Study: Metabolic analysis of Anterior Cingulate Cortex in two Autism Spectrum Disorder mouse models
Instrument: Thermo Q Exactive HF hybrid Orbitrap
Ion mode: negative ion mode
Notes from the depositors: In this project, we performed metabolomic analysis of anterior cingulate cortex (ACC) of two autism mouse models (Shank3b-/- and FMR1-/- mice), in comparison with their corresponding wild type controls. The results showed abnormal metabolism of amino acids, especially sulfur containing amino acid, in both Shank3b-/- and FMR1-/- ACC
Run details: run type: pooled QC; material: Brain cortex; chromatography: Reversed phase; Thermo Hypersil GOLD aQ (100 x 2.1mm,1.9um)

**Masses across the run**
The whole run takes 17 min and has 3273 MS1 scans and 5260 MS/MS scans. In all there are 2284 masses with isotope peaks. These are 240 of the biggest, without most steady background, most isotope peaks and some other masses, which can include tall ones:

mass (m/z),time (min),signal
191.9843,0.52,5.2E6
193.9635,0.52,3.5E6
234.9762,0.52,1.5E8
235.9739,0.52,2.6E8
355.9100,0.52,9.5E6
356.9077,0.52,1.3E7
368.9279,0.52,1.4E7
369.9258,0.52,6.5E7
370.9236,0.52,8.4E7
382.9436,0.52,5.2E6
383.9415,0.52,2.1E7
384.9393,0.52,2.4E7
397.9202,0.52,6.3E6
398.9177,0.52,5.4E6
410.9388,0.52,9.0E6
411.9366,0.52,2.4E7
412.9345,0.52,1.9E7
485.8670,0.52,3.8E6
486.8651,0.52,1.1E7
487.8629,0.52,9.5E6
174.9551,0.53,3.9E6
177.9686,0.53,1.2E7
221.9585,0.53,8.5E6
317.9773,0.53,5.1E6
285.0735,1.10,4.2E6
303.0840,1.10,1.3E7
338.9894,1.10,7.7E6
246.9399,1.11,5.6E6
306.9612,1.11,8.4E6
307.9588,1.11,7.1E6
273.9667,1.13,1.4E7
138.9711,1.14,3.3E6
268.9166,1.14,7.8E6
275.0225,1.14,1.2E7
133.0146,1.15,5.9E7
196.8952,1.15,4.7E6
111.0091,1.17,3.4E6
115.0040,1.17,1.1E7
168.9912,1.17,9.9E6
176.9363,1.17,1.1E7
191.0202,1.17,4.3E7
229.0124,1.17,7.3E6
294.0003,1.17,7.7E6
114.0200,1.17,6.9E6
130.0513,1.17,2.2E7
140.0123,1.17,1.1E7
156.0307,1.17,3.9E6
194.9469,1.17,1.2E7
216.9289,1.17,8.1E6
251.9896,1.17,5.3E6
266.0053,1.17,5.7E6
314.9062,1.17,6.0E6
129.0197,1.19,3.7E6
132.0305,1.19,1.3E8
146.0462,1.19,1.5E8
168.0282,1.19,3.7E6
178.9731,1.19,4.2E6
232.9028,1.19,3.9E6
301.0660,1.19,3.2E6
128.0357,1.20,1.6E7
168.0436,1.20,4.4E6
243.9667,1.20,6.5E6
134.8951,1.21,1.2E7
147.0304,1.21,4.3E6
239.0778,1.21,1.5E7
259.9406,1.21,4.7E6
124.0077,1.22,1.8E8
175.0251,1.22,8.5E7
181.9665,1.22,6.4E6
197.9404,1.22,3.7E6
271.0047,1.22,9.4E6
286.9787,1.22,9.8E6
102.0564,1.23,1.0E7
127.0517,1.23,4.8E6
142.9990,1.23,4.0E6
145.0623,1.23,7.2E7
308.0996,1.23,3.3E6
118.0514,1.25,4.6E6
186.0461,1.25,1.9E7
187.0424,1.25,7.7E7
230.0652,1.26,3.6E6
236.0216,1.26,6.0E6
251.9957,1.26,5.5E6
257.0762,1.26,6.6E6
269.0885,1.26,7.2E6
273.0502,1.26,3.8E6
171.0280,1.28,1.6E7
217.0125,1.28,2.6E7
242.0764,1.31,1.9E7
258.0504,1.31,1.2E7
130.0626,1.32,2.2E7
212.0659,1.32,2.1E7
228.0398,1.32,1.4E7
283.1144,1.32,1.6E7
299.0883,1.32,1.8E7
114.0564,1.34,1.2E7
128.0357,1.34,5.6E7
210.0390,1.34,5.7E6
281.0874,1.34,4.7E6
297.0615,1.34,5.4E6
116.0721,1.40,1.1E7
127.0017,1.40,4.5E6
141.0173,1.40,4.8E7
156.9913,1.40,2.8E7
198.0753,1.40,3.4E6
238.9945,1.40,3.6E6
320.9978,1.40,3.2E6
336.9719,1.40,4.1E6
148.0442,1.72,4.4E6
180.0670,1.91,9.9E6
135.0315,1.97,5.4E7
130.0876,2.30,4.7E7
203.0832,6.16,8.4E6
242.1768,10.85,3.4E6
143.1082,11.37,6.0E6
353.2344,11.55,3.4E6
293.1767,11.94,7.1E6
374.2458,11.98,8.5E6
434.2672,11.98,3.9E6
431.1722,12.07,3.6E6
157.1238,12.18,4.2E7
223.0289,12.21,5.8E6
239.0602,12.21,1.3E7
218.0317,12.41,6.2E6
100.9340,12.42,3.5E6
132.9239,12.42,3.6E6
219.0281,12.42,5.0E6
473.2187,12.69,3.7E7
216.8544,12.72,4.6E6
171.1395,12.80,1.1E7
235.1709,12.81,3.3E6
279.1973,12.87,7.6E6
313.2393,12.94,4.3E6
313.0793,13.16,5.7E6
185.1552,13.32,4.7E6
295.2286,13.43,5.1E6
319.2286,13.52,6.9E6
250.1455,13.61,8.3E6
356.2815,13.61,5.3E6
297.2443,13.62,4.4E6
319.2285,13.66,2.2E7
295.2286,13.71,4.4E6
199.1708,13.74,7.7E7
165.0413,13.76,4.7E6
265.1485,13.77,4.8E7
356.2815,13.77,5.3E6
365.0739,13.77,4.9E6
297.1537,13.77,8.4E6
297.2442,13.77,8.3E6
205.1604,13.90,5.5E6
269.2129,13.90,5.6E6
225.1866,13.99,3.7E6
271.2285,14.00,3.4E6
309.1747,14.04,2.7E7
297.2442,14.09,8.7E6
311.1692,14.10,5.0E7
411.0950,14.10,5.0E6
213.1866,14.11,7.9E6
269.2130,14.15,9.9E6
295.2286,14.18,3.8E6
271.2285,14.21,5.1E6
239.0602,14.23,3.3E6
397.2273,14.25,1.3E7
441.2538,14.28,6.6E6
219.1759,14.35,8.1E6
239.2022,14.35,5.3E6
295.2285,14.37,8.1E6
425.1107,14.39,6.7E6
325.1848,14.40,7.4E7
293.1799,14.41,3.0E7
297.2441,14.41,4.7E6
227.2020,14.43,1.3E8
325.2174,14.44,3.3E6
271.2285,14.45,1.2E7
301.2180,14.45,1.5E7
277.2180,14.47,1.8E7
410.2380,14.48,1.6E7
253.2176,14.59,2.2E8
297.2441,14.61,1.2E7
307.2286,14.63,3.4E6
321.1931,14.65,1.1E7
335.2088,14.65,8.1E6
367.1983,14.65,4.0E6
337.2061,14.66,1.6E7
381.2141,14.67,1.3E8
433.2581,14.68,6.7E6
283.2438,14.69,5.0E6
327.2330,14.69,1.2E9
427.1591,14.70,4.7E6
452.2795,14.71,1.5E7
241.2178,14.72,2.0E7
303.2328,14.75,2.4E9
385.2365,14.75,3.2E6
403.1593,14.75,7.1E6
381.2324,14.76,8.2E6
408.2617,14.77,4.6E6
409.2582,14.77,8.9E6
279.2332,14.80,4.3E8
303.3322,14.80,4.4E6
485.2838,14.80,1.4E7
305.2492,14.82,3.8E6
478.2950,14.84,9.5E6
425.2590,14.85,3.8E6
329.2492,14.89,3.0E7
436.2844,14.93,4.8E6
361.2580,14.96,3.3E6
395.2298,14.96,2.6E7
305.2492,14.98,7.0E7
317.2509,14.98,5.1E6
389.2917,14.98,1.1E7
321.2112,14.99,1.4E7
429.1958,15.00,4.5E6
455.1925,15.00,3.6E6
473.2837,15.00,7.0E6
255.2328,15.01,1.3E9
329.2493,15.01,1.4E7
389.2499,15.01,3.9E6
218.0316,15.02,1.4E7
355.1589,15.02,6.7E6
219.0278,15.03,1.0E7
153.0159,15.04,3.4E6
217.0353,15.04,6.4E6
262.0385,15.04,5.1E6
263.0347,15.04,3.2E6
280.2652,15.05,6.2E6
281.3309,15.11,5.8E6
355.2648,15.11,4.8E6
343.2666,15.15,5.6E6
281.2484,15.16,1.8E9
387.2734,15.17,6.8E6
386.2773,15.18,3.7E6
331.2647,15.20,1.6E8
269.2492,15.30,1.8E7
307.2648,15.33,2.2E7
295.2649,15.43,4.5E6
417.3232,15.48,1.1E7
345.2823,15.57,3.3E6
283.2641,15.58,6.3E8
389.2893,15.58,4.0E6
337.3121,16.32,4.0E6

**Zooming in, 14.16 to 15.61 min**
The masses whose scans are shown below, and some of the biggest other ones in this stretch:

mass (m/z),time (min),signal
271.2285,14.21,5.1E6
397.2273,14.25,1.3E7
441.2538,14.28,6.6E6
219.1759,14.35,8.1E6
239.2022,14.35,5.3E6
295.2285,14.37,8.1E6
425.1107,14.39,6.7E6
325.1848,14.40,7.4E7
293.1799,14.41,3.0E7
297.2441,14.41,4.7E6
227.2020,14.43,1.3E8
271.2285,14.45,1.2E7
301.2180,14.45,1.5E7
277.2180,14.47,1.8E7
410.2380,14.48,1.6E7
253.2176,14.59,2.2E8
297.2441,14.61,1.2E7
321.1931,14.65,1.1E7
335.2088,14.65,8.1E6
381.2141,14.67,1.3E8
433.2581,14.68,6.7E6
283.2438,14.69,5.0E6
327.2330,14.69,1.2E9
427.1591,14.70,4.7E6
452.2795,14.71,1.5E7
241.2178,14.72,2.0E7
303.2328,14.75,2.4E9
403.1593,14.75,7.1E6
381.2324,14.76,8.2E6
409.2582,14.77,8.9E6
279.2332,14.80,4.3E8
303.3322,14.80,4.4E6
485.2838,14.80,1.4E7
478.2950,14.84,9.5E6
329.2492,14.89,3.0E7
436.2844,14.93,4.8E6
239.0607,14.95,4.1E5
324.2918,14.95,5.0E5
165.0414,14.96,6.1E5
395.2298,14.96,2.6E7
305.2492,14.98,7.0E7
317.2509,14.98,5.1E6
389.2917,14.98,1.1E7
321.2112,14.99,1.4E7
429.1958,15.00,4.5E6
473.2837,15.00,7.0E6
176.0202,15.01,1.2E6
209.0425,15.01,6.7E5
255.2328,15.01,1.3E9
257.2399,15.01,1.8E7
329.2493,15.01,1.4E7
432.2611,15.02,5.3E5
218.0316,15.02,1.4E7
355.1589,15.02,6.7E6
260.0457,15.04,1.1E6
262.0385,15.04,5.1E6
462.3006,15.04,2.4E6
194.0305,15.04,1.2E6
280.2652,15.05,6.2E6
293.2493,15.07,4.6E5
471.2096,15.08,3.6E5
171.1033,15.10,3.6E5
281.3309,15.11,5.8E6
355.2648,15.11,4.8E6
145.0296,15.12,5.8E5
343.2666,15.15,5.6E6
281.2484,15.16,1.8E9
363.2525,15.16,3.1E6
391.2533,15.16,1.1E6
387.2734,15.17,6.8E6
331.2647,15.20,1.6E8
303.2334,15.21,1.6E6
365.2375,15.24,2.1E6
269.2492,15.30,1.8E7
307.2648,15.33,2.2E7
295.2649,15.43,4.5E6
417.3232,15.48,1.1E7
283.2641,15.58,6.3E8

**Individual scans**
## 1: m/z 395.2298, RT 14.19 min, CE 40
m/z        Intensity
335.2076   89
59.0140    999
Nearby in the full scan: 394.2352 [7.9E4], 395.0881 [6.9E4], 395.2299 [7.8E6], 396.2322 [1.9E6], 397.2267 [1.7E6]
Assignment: Formula candidates: C18H35O9-, score 0.84. Assuming C18H35O9-: assigned ions: 335.2076 C16H31O7-, 59.0140 C2H3O2-.

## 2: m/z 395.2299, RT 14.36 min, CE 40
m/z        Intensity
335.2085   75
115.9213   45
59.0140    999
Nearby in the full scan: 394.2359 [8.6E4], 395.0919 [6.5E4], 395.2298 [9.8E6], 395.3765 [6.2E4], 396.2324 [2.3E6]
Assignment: Formula candidates: C18H35O9-, score 0.86. Assuming C18H35O9-: assigned ions: 335.2085 C16H31O7-, 59.0140 C2H3O2-.

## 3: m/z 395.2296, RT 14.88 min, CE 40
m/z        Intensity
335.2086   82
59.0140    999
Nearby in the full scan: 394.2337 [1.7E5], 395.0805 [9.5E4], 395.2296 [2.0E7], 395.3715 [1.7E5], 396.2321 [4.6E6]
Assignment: Level 4: C18H35O9-.
Peak assignments: m/z 59.0140 C2H3O2-; m/z 335.2086 C16H31O7- (loss of C2H4O2)

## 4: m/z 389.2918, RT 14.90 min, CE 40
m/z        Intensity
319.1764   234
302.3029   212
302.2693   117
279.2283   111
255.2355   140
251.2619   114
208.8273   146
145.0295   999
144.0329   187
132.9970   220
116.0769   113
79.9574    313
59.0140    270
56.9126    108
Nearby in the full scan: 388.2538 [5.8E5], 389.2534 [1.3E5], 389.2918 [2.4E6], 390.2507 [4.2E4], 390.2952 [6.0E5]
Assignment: Tentative composition C21H41O6-.

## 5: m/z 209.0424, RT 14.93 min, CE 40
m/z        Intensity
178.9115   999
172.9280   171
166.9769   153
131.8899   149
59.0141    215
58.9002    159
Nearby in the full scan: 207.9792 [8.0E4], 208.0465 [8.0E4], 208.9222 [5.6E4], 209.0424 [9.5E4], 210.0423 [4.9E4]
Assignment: Likely inorganic or metal-containing ion. Estimated probability 0.65. The spectrum may be mixed.

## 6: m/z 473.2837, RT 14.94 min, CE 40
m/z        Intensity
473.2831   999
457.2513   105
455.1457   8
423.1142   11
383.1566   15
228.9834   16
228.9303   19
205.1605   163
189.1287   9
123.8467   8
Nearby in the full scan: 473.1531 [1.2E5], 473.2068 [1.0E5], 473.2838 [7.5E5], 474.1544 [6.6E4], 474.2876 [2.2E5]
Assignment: Likely formula C28H43O4P ([M-H]-, ion C28H42O4P-). Estimated probability 0.96.
Structure candidates for C28H43O4P [M-H]-, most likely first: 0.44 bis(2,4-ditert-butylphenyl) hydrogen phosphate, CC(C)(C)c1ccc(OP(=O)(O)Oc2ccc(C(C)(C)C)cc2C(C)(C)C)c(C(C)(C)C)c1; 0.11 bis(3,5-ditert-butyl-4-hydroxyphenyl)phosphinic acid, CC(C)(C)c1cc(P(=O)(O)c2cc(C(C)(C)C)c(O)c(C(C)(C)C)c2)cc(C(C)(C)C)c1O; 0.04 bis(3,5-ditert-butylphenyl) hydrogen phosphate, CC(C)(C)c1cc(OP(=O)(O)Oc2cc(C(C)(C)C)cc(C(C)(C)C)c2)cc(C(C)(C)C)c1; 0.41 not listed
Peak assignments: m/z 189.1287 C13H17O-; m/z 205.1605 C14H21O-; m/z 457.2513 C27H38O4P- (loss of CH4); m/z 473.2831 C28H42O4P- (precursor)

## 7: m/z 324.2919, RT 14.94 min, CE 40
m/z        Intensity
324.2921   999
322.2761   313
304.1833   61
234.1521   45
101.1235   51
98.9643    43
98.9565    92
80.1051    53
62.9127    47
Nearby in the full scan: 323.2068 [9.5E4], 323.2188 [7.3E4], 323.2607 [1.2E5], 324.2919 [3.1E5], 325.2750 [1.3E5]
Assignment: Likely formula C20H39NO2 ([M-H]-, ion C20H38NO2-).

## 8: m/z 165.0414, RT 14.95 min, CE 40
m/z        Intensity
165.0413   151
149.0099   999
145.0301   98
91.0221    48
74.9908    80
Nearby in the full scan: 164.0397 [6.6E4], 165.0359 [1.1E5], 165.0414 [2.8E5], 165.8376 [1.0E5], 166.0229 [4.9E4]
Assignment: Formula candidates: C6H13OS2-, score 0.57. The first would be C6H14OS2 as [M-H]-. Assuming C6H13OS2-: assigned ions: 149.0099 C5H9OS2-, 91.0221 C3H7OS-, 74.9908 C2H3OS-.

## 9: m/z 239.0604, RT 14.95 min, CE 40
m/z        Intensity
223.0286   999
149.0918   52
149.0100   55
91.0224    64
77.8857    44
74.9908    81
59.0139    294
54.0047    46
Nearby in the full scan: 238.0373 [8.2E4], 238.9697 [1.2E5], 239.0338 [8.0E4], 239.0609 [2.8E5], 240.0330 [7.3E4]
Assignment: Tentative composition C8H15O6S-. Estimated probability 0.66.
Peak assignments: m/z 59.0139 C2H3O2-; m/z 74.9908 C2H3OS-; m/z 91.0224 C3H7OS-; m/z 149.0100 C4H5O6- (loss of C4H10S); m/z 223.0286 C7H11O6S- (loss of CH4)

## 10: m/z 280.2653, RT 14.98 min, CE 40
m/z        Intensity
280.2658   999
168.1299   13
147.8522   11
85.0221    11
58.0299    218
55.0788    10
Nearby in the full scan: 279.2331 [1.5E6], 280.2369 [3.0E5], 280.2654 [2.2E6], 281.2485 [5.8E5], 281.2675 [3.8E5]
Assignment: The ion is C18H34NO-. Estimated probability 0.92.
Peak assignments: m/z 58.0299 C2H4NO-; m/z 280.2658 C18H34NO- (precursor)

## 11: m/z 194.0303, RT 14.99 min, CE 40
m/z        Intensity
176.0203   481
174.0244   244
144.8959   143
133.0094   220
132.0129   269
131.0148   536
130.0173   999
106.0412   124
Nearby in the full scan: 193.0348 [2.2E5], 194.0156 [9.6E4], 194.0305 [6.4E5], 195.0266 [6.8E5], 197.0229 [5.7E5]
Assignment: Neutral losses: H2O to 176.0203, HF to 174.0244.

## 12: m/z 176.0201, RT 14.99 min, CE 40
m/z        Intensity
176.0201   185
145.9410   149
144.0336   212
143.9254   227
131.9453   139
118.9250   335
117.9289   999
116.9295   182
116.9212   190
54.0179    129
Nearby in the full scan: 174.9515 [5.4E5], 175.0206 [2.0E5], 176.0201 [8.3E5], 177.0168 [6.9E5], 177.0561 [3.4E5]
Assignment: Likely inorganic or metal-containing ion. Estimated probability 0.80.

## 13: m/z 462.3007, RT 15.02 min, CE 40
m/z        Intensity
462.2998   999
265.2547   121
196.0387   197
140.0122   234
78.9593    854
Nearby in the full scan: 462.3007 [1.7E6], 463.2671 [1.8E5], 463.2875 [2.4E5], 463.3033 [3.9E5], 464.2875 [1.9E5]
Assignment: Likely formula C23H46NO6P ([M-H]-, ion C23H45NO6P-). Estimated probability 1.00. Class: Glycerophospholipids.
Peak assignments: m/z 78.9593 O3P-; m/z 140.0122 C2H7NO4P-; m/z 196.0387 C5H11NO5P-; m/z 265.2547 C18H33O-; m/z 462.2998 C23H45NO6P- (precursor)

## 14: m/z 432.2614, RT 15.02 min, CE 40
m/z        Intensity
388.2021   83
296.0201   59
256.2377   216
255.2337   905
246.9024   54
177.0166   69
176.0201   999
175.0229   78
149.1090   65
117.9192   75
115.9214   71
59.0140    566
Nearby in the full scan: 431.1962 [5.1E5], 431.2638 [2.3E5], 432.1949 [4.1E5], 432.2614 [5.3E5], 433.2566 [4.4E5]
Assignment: No annotation.

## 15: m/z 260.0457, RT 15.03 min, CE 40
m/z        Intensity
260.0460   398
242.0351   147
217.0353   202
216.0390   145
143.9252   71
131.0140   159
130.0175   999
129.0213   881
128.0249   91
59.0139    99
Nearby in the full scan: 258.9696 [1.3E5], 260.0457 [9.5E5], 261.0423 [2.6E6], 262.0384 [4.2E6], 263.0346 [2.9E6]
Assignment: Neutral losses: H2O to 242.0351.

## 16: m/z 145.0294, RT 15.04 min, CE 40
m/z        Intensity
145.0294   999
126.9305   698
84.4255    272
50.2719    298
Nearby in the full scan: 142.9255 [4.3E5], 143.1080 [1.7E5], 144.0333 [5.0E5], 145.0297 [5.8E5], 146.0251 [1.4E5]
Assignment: Tentative composition C9H5O2-. May be an in-source fragment.

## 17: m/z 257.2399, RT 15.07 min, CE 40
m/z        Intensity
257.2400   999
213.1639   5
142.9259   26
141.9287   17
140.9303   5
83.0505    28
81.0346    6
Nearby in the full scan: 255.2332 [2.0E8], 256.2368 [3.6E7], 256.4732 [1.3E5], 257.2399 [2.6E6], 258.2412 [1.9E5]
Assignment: No confident match or formula.

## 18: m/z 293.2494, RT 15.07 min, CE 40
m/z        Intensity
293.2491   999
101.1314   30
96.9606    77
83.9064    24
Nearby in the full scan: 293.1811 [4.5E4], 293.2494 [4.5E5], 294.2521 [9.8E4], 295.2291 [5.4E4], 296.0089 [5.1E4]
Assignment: Tentative composition C19H33O2-.

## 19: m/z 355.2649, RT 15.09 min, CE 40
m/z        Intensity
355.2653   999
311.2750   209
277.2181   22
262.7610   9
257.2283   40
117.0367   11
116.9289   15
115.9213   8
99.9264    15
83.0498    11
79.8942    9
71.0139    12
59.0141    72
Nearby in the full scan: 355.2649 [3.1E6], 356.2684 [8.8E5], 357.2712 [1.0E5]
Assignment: Tentatively the lipid FA 24:6 (C24H36O2, [M-H]-). Estimated probability 0.62.
Peak assignments: m/z 59.0141 C2H3O2-; m/z 71.0139 C3H3O2-; m/z 83.0498 C5H7O-; m/z 257.2283 C19H29- (loss of C5H6O2); m/z 277.2181 C18H29O2- (loss of C6H6); m/z 311.2750 C23H35- (loss of CO2); m/z 355.2653 C24H35O2- (precursor)

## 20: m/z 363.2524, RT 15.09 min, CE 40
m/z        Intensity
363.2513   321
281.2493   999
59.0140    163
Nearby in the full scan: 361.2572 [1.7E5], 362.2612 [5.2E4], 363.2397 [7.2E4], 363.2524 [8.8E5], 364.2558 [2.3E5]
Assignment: Tentative composition C20H36NaO4-. Another ion of the same compound would help confirm this. Estimated probability 0.79.
Peak assignments: m/z 59.0140 C2H3O2-; m/z 281.2493 C18H33O2- (loss of C2H3NaO2); m/z 363.2513 C20H36NaO4- (precursor)

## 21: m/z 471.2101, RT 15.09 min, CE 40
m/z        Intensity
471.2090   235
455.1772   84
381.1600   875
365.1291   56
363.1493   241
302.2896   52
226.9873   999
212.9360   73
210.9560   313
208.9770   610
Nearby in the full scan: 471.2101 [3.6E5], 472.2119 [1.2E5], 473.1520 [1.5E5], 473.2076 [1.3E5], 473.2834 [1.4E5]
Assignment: Formula candidates: C20H39O8S2-, score 0.46.

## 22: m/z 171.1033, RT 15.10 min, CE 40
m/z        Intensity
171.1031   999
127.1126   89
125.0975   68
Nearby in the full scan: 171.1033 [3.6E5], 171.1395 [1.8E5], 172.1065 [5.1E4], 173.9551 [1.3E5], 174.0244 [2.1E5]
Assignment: The ion is C9H15O3-. Estimated probability 1.00.
Peak assignments: m/z 125.0975 C8H13O- (loss of CH2O2); m/z 127.1126 C8H15O- (loss of CO2); m/z 171.1031 C9H15O3- (precursor)

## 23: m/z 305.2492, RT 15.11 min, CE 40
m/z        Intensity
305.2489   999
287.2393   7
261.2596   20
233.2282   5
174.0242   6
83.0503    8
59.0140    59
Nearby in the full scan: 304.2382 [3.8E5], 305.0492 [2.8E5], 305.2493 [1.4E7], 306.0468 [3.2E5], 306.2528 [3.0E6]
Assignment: The ion is C20H33O2-. Estimated probability 1.00. Class: Fatty Acyls.
Peak assignments: m/z 59.0140 C2H3O2-; m/z 83.0503 C5H7O-; m/z 233.2282 C17H29- (loss of C3H4O2); m/z 261.2596 C19H33- (loss of CO2); m/z 287.2393 C20H31O- (loss of H2O); m/z 305.2489 C20H33O2- (precursor)

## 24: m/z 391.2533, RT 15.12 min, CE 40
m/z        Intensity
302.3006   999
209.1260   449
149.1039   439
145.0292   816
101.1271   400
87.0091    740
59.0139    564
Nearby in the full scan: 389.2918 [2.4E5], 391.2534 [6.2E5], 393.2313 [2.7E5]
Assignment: Tentative composition C20H39O5S-. Another ion of the same compound would help confirm this. Some main peaks are unassigned, so the spectrum may be mixed.

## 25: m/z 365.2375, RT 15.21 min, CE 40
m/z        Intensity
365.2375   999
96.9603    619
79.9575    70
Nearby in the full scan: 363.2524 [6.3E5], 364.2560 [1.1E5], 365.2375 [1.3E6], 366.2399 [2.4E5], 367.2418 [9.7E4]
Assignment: Likely formula C18H38O5S ([M-H]-, ion C18H37O5S-). Estimated probability 0.98. Class: Organic sulfuric acids and derivatives.
Structure candidates for C18H38O5S [M-H]-, most likely first: 0.48 2-hexadecoxyethyl hydrogen sulfate, CCCCCCCCCCCCCCCCOCCOS(=O)(=O)O; 0.52 not listed
Peak assignments: m/z 96.9603 HO4S-; m/z 365.2375 C18H37O5S- (precursor)

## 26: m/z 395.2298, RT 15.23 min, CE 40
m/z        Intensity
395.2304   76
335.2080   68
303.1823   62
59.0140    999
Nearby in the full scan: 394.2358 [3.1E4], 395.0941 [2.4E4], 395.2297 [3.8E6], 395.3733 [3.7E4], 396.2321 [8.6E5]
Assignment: Precursor ion composition C18H35O9-; no structure assigned.
Peak assignments: m/z 59.0140 C2H3O2-; m/z 303.1823 C15H27O6- (loss of C3H8O3); m/z 335.2080 C16H31O7- (loss of C2H4O2); m/z 395.2304 C18H35O9- (precursor)

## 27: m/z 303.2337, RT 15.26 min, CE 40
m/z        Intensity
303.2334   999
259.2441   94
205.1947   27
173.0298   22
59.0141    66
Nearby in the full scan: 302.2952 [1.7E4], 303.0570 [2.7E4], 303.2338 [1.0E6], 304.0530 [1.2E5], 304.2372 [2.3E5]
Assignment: Likely formula C20H32O2 ([M-H]-, ion C20H31O2-). Estimated probability 0.96. Class: Fatty Acyls.
Peak assignments: m/z 59.0141 C2H3O2-; m/z 259.2441 C19H31- (loss of CO2); m/z 303.2334 C20H31O2- (precursor)

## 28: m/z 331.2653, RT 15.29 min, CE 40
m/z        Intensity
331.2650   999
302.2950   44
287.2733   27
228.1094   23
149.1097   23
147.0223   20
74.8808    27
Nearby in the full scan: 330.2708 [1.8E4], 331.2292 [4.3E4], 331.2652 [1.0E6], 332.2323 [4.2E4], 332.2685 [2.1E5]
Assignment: The ion is C22H35O2-. This scan alone may not settle the call.

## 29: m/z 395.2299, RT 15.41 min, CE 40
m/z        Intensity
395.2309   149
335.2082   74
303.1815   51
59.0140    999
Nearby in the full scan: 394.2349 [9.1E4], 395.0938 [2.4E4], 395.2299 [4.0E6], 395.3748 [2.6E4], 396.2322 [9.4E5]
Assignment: Tentative composition C18H35O9-. Another ion of the same compound would help confirm this. Estimated probability 0.76.
Peak assignments: m/z 59.0140 C2H3O2-; m/z 303.1815 C15H27O6- (loss of C3H8O3); m/z 335.2082 C16H31O7- (loss of C2H4O2); m/z 395.2309 C18H35O9- (precursor)

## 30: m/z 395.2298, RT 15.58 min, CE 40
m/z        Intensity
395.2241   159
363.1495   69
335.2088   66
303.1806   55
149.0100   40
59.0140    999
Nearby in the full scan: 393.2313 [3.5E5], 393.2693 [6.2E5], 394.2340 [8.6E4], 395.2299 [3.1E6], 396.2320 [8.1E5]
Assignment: Tentative composition C18H35O9-. Another ion of the same compound would help confirm this. Estimated probability 0.73.
Peak assignments: m/z 59.0140 C2H3O2-; m/z 149.0100 C4H5O6-; m/z 335.2088 C16H31O7- (loss of C2H4O2)

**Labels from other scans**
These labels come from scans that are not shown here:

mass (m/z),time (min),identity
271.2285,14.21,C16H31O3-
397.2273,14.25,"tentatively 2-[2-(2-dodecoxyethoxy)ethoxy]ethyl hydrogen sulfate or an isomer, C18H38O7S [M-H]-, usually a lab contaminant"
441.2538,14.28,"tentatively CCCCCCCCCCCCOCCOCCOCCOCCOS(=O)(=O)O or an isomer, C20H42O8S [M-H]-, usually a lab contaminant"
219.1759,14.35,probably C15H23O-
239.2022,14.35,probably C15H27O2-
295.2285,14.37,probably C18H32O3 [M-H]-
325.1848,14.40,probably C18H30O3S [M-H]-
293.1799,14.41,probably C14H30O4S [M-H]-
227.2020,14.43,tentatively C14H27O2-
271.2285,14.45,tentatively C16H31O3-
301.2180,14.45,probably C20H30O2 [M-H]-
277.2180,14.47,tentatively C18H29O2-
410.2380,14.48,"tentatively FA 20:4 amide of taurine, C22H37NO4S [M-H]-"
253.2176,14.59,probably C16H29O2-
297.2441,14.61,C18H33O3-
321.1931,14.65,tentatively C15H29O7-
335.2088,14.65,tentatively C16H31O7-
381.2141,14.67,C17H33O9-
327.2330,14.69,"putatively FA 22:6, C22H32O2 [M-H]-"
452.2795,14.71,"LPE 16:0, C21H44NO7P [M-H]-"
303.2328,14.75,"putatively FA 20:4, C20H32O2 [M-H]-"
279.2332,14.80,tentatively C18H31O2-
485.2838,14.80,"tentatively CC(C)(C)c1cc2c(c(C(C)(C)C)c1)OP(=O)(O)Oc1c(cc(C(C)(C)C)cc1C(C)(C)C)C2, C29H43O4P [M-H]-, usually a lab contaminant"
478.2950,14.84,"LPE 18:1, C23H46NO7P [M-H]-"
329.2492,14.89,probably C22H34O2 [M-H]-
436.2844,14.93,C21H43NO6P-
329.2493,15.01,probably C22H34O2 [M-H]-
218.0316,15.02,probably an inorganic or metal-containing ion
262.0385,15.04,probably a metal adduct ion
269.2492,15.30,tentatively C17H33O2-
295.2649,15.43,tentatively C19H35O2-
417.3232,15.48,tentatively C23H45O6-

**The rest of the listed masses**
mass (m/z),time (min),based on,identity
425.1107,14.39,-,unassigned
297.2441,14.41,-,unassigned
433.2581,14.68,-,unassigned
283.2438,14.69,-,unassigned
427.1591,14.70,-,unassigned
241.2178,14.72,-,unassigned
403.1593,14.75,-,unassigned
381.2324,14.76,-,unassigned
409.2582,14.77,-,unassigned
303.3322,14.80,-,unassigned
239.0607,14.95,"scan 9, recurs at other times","tentatively C8H15O6S- (perhaps background, or a peak's tail)"
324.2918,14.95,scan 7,probably C20H39NO2 [M-H]-
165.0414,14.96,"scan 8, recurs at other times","unassigned (perhaps background, or a peak's tail)"
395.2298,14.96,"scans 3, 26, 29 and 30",C18H35O9-
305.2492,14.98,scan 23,C20H33O2-
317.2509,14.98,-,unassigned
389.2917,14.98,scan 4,tentatively C21H41O6-
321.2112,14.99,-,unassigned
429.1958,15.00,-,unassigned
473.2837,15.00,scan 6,probably C28H43O4P [M-H]-
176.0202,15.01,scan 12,probably an inorganic or metal-containing ion
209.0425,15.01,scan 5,probably an inorganic or metal-containing ion
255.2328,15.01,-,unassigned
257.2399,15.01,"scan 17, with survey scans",probably an isotope peak of 255.2328
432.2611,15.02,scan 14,unassigned
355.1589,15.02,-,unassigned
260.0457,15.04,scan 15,unassigned
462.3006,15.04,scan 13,probably C23H46NO6P [M-H]-
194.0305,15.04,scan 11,unassigned
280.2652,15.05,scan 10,C18H34NO-
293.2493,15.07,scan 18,tentatively C19H33O2-
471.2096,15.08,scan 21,unassigned
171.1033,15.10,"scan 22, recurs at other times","C9H15O3- (perhaps background, or a peak's tail)"
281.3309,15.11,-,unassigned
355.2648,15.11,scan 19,"tentatively FA 24:6, C24H36O2 [M-H]-"
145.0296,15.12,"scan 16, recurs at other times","tentatively C9H5O2- (perhaps background, or a peak's tail)"
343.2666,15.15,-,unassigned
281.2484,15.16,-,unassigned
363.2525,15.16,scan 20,tentatively C20H36NaO4-
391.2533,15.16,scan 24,tentatively C20H39O5S- (the spectrum may be mixed)
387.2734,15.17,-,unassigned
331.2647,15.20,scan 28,probably C22H35O2-
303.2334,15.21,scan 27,probably C20H32O2 [M-H]-
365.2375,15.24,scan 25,probably C18H38O5S [M-H]-
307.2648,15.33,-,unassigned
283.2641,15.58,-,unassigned